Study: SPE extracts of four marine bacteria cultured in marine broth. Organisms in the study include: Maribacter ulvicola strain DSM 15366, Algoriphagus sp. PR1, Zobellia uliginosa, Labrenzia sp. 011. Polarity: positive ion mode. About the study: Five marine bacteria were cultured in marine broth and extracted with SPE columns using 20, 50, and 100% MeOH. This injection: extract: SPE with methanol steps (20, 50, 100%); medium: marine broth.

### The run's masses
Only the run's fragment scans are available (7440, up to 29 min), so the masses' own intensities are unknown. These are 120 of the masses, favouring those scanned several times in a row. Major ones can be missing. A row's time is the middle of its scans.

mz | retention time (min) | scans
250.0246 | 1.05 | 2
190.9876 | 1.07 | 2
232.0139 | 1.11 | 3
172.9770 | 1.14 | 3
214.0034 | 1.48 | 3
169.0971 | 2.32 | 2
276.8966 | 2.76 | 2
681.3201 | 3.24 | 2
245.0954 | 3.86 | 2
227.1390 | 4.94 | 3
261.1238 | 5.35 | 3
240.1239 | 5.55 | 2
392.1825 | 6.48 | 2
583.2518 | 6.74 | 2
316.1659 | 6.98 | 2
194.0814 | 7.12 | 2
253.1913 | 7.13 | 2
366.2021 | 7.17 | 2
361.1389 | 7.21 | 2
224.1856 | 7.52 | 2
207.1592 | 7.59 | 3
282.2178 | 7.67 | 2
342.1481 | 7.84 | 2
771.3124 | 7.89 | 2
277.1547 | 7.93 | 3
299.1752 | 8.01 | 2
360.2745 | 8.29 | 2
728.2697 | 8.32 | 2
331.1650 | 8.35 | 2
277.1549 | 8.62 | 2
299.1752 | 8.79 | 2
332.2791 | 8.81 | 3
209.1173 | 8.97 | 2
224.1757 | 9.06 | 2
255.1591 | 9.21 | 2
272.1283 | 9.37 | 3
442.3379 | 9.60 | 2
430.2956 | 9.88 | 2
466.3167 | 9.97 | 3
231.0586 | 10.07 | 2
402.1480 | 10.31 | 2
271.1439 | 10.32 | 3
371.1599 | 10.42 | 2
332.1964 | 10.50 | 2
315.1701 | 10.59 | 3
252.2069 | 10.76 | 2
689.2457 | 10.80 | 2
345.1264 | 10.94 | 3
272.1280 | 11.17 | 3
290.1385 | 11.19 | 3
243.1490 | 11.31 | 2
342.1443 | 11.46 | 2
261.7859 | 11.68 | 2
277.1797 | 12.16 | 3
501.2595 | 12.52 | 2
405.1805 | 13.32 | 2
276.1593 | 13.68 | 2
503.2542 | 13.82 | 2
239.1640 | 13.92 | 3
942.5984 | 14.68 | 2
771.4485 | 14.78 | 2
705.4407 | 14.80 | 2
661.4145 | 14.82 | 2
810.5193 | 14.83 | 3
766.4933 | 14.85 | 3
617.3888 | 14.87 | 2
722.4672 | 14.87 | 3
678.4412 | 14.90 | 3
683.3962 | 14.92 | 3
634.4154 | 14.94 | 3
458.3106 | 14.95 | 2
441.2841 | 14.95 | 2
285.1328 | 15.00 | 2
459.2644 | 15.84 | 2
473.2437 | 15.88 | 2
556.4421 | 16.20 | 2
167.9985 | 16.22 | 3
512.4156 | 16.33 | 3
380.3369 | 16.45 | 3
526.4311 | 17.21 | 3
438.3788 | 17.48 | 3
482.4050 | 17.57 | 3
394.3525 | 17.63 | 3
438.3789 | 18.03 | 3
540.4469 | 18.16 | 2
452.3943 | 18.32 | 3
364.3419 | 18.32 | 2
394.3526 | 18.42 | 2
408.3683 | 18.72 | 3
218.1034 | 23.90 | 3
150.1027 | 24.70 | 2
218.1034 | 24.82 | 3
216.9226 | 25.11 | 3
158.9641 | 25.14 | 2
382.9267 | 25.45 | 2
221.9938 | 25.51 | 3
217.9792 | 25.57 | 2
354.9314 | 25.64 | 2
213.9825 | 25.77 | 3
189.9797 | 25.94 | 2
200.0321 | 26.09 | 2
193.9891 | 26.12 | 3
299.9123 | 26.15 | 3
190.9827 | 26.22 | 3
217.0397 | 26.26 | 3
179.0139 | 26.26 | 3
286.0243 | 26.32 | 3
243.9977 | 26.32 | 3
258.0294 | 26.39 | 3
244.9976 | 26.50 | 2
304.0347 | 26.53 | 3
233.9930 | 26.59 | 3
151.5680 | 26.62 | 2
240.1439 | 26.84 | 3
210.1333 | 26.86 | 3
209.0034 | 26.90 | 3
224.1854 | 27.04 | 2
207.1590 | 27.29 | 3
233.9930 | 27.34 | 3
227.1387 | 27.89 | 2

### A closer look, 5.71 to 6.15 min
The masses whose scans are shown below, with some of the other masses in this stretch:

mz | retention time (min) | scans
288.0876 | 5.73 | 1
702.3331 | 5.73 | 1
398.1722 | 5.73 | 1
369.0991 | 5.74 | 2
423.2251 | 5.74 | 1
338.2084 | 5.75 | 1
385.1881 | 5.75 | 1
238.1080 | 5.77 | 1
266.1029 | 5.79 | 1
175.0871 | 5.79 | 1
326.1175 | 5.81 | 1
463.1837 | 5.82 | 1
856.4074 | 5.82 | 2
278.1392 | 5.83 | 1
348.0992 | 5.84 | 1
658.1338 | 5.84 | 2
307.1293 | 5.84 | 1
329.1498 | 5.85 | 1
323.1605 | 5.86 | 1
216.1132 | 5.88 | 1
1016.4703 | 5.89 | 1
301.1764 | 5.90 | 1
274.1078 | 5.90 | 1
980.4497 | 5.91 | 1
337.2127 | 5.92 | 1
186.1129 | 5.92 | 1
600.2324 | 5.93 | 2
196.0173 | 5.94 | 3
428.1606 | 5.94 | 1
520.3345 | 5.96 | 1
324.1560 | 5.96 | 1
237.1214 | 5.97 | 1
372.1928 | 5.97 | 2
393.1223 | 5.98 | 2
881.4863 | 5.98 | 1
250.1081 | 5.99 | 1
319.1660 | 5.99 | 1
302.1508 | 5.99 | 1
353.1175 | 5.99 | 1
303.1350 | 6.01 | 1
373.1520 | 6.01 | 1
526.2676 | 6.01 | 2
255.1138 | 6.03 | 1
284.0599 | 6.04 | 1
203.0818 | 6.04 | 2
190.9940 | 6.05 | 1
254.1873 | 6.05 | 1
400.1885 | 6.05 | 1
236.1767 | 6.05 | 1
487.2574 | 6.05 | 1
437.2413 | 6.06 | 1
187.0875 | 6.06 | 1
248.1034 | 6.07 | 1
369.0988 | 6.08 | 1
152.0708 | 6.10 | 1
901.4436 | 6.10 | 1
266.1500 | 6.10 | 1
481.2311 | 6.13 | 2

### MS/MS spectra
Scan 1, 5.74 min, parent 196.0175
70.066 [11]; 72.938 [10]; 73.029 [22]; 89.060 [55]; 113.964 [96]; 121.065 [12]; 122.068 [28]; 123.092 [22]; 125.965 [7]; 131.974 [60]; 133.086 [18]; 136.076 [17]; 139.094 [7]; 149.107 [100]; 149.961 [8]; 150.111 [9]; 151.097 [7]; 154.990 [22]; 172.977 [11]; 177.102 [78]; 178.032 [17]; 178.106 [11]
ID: Reads as iron adduct ion (FeC6H10N3O+). A better scan would help confirm this.

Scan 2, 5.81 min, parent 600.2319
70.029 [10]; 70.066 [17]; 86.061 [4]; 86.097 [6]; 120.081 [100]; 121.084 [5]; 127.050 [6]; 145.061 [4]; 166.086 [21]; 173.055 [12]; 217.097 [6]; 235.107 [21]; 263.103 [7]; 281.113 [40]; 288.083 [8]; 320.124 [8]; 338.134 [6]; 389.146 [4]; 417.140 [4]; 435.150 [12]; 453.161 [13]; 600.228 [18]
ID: Ion C28H34N5O10+, likely [M+H]+ of C28H33N5O10; structure open. Likely class: Polypeptides.
Assigned peaks: 70.029 C3H4NO+; 70.066 C4H8N+; 86.061 C4H8NO+; 86.097 C5H12N+; 120.081 C8H10N+; 127.050 C5H7N2O2+; 145.061 C5H9N2O3+; 166.086 C9H12NO2+; 173.055 C6H9N2O4+; 217.097 C12H13N2O2+; 235.107 C12H15N2O3+; 263.103 C13H15N2O4+; 281.113 C13H17N2O5+; 288.083 C10H14N3O7+; 320.124 C15H18N3O5+; 338.134 C15H20N3O6+; 435.150 C19H23N4O8+; 453.161 C19H25N4O9+; 600.228 C28H34N5O10+ (precursor)
Candidates for C28H33N5O10 [M+H]+, with the chance of each: 20% NC(Cc1ccccc1)C(=O)NC(CC(=O)O)C(=O)NCC(=O)NC(CC(=O)O)C(=O)NC(Cc1ccccc1)C(=O)O (in silico); 80% other

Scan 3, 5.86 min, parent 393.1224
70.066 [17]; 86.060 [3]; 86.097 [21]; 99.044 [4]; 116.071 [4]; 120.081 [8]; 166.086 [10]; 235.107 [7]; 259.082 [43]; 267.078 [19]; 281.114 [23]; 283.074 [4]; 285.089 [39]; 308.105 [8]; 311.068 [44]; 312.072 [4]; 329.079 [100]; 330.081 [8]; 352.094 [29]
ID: Ion formula probably C20H22KN2O4+. Another ion of the same compound would help confirm this.
Assigned peaks: 70.066 C4H8N+; 86.097 C5H12N+; 116.071 C5H10NO2+; 120.081 C8H10N+; 166.086 C9H12NO2+; 235.107 C12H15N2O3+; 267.078 C15H16KO2+; 285.089 C15H18KO3+; 308.105 C17H19KNO2+; 311.068 C16H16KO4+; 352.094 C18H19KNO4+

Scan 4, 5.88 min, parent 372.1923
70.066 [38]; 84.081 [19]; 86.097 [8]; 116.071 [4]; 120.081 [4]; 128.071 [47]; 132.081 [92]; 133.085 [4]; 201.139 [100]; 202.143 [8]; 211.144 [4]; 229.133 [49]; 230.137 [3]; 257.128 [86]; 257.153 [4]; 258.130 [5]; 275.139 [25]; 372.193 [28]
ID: Ion C20H26N3O4+, likely [M+H]+ of C20H25N3O4; structure open. Likely class: Carboxylic acids and derivatives.
Assigned peaks: 70.066 C4H8N+; 84.081 C5H10N+; 86.097 C5H12N+; 116.071 C5H10NO2+; 120.081 C8H10N+; 128.071 C6H10NO2+; 132.081 C9H10N+; 201.139 C13H17N2+; 211.144 C11H19N2O2+; 229.133 C14H17N2O+; 257.128 C15H17N2O2+; 275.139 C15H19N2O3+; 372.193 C20H26N3O4+ (precursor)

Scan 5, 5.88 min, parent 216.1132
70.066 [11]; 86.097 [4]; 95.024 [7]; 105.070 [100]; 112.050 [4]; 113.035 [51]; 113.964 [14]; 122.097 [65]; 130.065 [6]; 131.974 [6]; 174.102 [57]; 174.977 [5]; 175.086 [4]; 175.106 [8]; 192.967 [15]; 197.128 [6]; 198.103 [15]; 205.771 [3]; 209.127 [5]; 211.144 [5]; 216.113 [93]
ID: Ion C12H14N3O+, likely [M+H]+ of C12H13N3O; structure open.
Assigned peaks: 70.066 C4H8N+; 95.024 C4H3N2O+; 105.070 C8H9+; 122.097 C8H12N+; 130.065 C9H8N+; 174.102 C10H12N3+; 198.103 C12H12N3+; 216.113 C12H14N3O+ (precursor)

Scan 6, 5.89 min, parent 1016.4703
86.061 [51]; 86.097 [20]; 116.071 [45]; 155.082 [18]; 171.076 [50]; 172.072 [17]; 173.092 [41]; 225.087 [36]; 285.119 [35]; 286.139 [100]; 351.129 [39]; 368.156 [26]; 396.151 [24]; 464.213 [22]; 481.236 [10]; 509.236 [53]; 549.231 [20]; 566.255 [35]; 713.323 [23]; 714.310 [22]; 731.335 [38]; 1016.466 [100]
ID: By mass alone: 171.076 C7H11N2O3+, 155.082 C7H11N2O2+, 116.071 C5H10NO2+, 86.097 C5H12N+, 86.061 C4H8NO+. Formula: undetermined. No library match.

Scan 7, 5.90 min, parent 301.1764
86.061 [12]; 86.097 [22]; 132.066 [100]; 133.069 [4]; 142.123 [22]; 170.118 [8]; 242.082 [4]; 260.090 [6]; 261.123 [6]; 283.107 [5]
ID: Ion C14H25N2O5+, likely [M+H]+ of C14H24N2O5; structure open. Likely class: Carboxylic acids and derivatives.
Assigned peaks: 86.061 C4H8NO+; 86.097 C5H12N+; 132.066 C5H10NO3+; 142.123 C8H16NO+; 170.118 C9H16NO2+

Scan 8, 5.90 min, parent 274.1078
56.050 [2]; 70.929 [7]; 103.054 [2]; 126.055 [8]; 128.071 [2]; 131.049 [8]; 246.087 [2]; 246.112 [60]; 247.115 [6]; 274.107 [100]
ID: Ion formula probably C15H16NO4+.
Assigned peaks: 103.054 C8H7+; 126.055 C6H8NO2+; 128.071 C6H10NO2+; 131.049 C9H7O+; 246.112 C14H16NO3+; 274.107 C15H16NO4+ (precursor)

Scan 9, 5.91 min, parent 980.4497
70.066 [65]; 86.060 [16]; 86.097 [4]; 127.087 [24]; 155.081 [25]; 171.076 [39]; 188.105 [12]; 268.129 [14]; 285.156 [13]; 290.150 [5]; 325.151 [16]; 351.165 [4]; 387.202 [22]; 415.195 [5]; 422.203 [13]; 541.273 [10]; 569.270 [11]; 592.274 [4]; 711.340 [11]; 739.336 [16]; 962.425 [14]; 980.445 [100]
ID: By mass alone: 171.076 C7H11N2O3+, 127.087 C6H11N2O+, 86.097 C5H12N+, 86.060 C4H8NO+, 70.066 C4H8N+. Formula: undetermined. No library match.

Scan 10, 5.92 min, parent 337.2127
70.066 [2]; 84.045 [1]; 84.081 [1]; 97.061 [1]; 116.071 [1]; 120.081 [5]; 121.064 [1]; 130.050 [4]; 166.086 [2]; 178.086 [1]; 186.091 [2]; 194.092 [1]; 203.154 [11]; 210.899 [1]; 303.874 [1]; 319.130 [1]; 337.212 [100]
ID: Ion formula probably C18H29N2O4+. This spectrum alone may not be enough to confirm it.
Assigned peaks: 70.066 C4H8N+; 84.045 C4H6NO+; 84.081 C5H10N+; 116.071 C5H10NO2+; 120.081 C8H10N+; 121.064 C8H9O+; 130.050 C5H8NO3+; 166.086 C9H12NO2+; 178.086 C10H12NO2+; 203.154 C13H19N2+; 337.212 C18H29N2O4+ (precursor)

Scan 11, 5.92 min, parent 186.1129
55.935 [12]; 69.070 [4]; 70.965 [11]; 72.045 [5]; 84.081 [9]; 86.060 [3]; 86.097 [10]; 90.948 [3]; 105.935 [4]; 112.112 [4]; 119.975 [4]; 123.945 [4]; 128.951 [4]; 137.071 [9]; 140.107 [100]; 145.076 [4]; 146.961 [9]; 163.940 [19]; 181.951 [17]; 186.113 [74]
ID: Ion C9H16NO3+, likely [M+H]+ of C9H15NO3; structure open. Likely class: Carboxylic acids and derivatives.
Assigned peaks: 72.045 C3H6NO+; 84.081 C5H10N+; 86.097 C5H12N+; 140.107 C8H14NO+; 186.113 C9H16NO3+ (precursor)

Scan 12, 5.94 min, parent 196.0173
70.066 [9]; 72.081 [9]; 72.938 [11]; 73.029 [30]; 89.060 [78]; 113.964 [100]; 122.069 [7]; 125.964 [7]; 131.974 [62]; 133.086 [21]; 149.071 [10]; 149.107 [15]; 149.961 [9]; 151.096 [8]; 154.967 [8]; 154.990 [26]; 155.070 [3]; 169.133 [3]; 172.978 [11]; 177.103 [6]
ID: Reads as iron adduct ion (FeC6H10N3O+).

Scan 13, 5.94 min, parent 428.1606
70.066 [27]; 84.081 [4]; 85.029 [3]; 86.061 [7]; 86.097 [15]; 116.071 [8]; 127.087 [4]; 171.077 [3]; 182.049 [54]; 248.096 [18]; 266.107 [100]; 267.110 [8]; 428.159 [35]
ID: Ion C17H26N5O6S+, likely [M+H]+ of C17H25N5O6S; structure open.
Assigned peaks: 70.066 C4H8N+; 86.061 C4H8NO+; 86.097 C5H12N+; 116.071 C5H10NO2+; 182.049 C6H8N5S+; 248.096 C11H14N5S+; 266.107 C11H16N5OS+; 428.159 C17H26N5O6S+ (precursor)
Candidates for C17H25N5O6S [M+H]+, with the chance of each: 11% CSc1nc(NCC=C(C)COC2OC(CO)C(O)C(O)C2O)c2[nH]cnc2n1 (in silico); 89% other

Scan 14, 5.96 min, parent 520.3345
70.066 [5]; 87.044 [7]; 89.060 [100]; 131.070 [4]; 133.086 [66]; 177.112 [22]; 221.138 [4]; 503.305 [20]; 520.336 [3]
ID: The ion is C22H50NO12+. Likely class: Organooxygen compounds.
Assigned peaks: 87.044 C4H7O2+; 89.060 C4H9O2+; 133.086 C6H13O3+; 177.112 C8H17O4+; 221.138 C10H21O5+; 503.305 C22H47O12+; 520.336 C22H50NO12+ (precursor)

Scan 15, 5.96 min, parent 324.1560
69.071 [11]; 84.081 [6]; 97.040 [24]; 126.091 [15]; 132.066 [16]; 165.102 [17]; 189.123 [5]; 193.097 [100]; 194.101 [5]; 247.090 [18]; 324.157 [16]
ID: By mass alone: 132.066 C5H10NO3+, 126.091 C7H12NO+, 97.040 C4H5N2O+, 84.081 C5H10N+, 69.071 C5H9+. Candidate ion formulas, none certain: C15H22N3O5+ 0.22. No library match.

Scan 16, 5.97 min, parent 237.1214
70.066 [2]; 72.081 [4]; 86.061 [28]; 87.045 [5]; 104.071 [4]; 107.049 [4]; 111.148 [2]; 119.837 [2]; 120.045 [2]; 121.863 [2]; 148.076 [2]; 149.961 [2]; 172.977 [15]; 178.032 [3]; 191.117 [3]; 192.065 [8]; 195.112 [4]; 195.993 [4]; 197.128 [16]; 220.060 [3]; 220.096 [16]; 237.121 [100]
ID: Losses from the precursor: NH3 to 220.096, C2H7N to 192.065. By mass alone: 104.071 C4H10NO2+, 87.045 C4H7O2+, 86.061 C4H8NO+, 72.081 C4H10N+, 70.066 C4H8N+. Formula: undetermined. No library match.

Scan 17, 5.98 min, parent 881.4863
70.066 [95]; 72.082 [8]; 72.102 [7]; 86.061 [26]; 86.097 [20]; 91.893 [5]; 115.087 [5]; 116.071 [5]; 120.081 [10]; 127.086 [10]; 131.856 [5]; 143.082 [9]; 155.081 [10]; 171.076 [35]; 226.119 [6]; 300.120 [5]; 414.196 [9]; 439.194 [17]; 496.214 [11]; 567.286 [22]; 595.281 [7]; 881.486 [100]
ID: By mass alone: 171.076 C7H11N2O3+, 120.081 C8H10N+, 116.071 C5H10NO2+, 115.087 C5H11N2O+, 86.097 C5H12N+, 86.061 C4H8NO+, 72.082 C4H10N+, 70.066 C4H8N+. Formula: undetermined. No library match.

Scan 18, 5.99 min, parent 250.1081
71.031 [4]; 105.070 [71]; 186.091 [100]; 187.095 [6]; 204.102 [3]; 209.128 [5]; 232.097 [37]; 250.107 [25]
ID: Ion C13H16NO4+, likely [M+H]+ of C13H15NO4; structure open.
Assigned peaks: 105.070 C8H9+; 186.091 C12H12NO+; 232.097 C13H14NO3+; 250.107 C13H16NO4+ (precursor)

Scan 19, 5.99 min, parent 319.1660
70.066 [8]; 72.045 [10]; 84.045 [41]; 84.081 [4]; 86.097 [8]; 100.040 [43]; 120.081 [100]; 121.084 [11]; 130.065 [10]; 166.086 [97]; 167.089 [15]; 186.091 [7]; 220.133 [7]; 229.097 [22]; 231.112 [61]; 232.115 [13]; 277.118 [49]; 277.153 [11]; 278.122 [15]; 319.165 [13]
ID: Ion formula probably C17H23N2O4+. Likely class: Carboxylic acids and derivatives.
Assigned peaks: 70.066 C4H8N+; 72.045 C3H6NO+; 84.045 C4H6NO+; 86.097 C5H12N+; 100.040 C4H6NO2+; 120.081 C8H10N+; 130.065 C9H8N+; 166.086 C9H12NO2+; 186.091 C12H12NO+; 220.133 C13H18NO2+; 229.097 C13H13N2O2+; 231.112 C13H15N2O2+; 277.118 C14H17N2O4+; 277.153 C15H21N2O3+; 319.165 C17H23N2O4+ (precursor)

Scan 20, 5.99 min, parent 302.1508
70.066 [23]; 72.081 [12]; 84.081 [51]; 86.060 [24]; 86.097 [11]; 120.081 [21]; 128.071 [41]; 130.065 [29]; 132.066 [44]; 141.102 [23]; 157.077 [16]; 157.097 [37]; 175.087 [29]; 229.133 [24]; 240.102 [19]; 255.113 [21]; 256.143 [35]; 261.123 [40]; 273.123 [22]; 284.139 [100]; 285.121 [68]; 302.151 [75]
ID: The ion is C16H20N3O3+.
Assigned peaks: 70.066 C4H8N+; 72.081 C4H10N+; 84.081 C5H10N+; 86.060 C4H8NO+; 86.097 C5H12N+; 120.081 C8H10N+; 128.071 C6H10NO2+; 130.065 C9H8N+; 132.066 C5H10NO3+; 141.102 C7H13N2O+; 157.097 C7H13N2O2+; 175.087 C10H11N2O+; 229.133 C14H17N2O+; 240.102 C15H14NO2+; 255.113 C15H15N2O2+; 256.143 C15H18N3O+; 261.123 C14H17N2O3+; 273.123 C15H17N2O3+; 284.139 C16H18N3O2+; 302.151 C16H20N3O3+ (precursor)

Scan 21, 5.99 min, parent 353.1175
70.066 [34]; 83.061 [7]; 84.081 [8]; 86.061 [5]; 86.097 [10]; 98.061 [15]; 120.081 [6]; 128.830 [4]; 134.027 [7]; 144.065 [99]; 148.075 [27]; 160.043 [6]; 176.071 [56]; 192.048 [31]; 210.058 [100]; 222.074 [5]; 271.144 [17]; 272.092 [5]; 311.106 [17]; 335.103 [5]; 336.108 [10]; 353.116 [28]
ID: Losses from the precursor: C2H2O to 311.106. By mass alone: 144.065 C6H10NO3+, 120.081 C8H10N+, 98.061 C5H8NO+, 86.097 C5H12N+, 86.061 C4H8NO+, 84.081 C5H10N+, 83.061 C4H7N2+, 70.066 C4H8N+. Candidate ion formulas, none certain: C16H21N2O5S+ 0.16. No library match.

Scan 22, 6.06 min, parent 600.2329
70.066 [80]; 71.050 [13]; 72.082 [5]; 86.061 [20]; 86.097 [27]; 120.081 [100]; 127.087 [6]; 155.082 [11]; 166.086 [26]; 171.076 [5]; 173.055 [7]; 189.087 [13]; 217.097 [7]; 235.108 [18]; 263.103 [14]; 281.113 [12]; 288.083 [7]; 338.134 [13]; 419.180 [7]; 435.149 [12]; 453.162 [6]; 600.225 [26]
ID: By mass alone: 173.055 C6H9N2O4+, 171.076 C7H11N2O3+, 127.087 C6H11N2O+, 120.081 C8H10N+, 86.097 C5H12N+, 86.061 C4H8NO+, 71.050 C4H7O+, 70.066 C4H8N+. Formula: undetermined. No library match.

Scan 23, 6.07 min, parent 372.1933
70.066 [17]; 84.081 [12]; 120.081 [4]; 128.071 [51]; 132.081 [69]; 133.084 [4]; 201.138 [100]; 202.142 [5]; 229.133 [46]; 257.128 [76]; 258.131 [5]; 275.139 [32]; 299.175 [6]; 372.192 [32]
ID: Ion C20H26N3O4+, likely [M+H]+ of C20H25N3O4; structure open. Likely class: Carboxylic acids and derivatives.
Assigned peaks: 70.066 C4H8N+; 84.081 C5H10N+; 128.071 C6H10NO2+; 132.081 C9H10N+; 201.138 C13H17N2+; 229.133 C14H17N2O+; 257.128 C15H17N2O2+; 275.139 C15H19N2O3+; 299.175 C18H23N2O2+; 372.192 C20H26N3O4+ (precursor)

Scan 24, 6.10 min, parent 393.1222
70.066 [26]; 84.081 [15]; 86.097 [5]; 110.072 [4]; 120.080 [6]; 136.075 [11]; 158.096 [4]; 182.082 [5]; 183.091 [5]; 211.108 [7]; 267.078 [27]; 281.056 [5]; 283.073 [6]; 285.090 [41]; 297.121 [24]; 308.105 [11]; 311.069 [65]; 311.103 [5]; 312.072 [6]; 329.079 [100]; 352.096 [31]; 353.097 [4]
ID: Reads as iron adduct ion (FeC18H27NO5+).

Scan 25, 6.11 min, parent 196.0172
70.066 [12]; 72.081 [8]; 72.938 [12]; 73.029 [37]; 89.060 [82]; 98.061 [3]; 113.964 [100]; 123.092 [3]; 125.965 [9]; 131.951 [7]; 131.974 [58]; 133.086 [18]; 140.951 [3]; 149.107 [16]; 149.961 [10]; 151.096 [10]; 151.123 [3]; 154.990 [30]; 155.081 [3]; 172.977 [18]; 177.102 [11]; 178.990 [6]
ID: Reads as iron adduct ion (FeC6H10N3O+).

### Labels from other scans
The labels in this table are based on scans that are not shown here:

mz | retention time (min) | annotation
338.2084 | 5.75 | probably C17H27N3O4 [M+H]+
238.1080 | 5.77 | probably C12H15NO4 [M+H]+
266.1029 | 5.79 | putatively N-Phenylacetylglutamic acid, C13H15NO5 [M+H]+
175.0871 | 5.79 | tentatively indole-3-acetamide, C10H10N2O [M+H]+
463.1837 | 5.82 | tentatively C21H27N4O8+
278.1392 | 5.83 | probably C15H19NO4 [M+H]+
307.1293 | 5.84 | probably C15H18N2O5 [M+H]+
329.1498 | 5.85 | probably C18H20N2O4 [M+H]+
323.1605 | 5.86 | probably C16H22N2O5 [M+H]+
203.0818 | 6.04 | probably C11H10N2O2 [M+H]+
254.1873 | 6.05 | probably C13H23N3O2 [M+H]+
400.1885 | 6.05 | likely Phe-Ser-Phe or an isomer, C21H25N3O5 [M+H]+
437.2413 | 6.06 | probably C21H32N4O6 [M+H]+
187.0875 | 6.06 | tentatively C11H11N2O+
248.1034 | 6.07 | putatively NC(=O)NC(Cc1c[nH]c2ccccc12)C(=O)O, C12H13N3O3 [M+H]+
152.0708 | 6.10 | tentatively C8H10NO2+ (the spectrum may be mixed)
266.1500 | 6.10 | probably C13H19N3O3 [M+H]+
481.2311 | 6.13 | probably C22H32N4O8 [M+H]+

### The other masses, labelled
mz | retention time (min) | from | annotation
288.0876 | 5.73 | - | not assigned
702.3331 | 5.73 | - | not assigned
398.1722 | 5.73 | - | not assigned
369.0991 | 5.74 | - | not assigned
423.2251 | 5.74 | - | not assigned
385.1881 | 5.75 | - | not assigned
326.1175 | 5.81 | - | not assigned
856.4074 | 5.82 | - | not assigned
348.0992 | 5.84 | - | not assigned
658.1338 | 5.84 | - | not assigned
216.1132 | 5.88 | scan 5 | probably C12H13N3O [M+H]+
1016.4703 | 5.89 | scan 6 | not assigned
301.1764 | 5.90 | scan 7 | probably C14H24N2O5 [M+H]+
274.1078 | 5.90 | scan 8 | tentatively C15H16NO4+
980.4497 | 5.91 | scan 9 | not assigned
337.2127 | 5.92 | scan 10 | tentatively C18H29N2O4+
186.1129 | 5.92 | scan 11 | probably C9H15NO3 [M+H]+
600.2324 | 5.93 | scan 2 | probably C28H33N5O10 [M+H]+
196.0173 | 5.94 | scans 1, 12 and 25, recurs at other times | probably an iron adduct ion (perhaps background, or a peak's tail)
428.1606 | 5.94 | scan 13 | probably C17H25N5O6S [M+H]+
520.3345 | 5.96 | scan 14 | C22H50NO12+
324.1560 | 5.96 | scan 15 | not assigned
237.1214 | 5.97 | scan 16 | not assigned
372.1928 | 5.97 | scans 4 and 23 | probably C20H25N3O4 [M+H]+
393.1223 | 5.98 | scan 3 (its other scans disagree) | tentatively C20H22KN2O4+
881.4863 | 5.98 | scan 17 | not assigned
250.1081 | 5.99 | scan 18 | probably C13H15NO4 [M+H]+
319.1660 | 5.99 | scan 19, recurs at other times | tentatively C17H23N2O4+ (perhaps background, or a peak's tail)
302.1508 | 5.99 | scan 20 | C16H20N3O3+
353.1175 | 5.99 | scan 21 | not assigned
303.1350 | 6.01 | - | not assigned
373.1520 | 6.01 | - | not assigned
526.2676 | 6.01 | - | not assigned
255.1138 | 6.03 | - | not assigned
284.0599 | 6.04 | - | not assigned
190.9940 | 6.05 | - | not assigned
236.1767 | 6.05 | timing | probably [M+H-H2O]+ of the molecule that gives 254.1873 (C13H23N3O2)
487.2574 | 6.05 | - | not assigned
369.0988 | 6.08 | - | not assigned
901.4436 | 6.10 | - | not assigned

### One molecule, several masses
- At 6.05 min, 2 masses probably come from one molecule, C13H23N3O2: 254.1873 [M+H]+ and 236.1767 [M+H-H2O]+.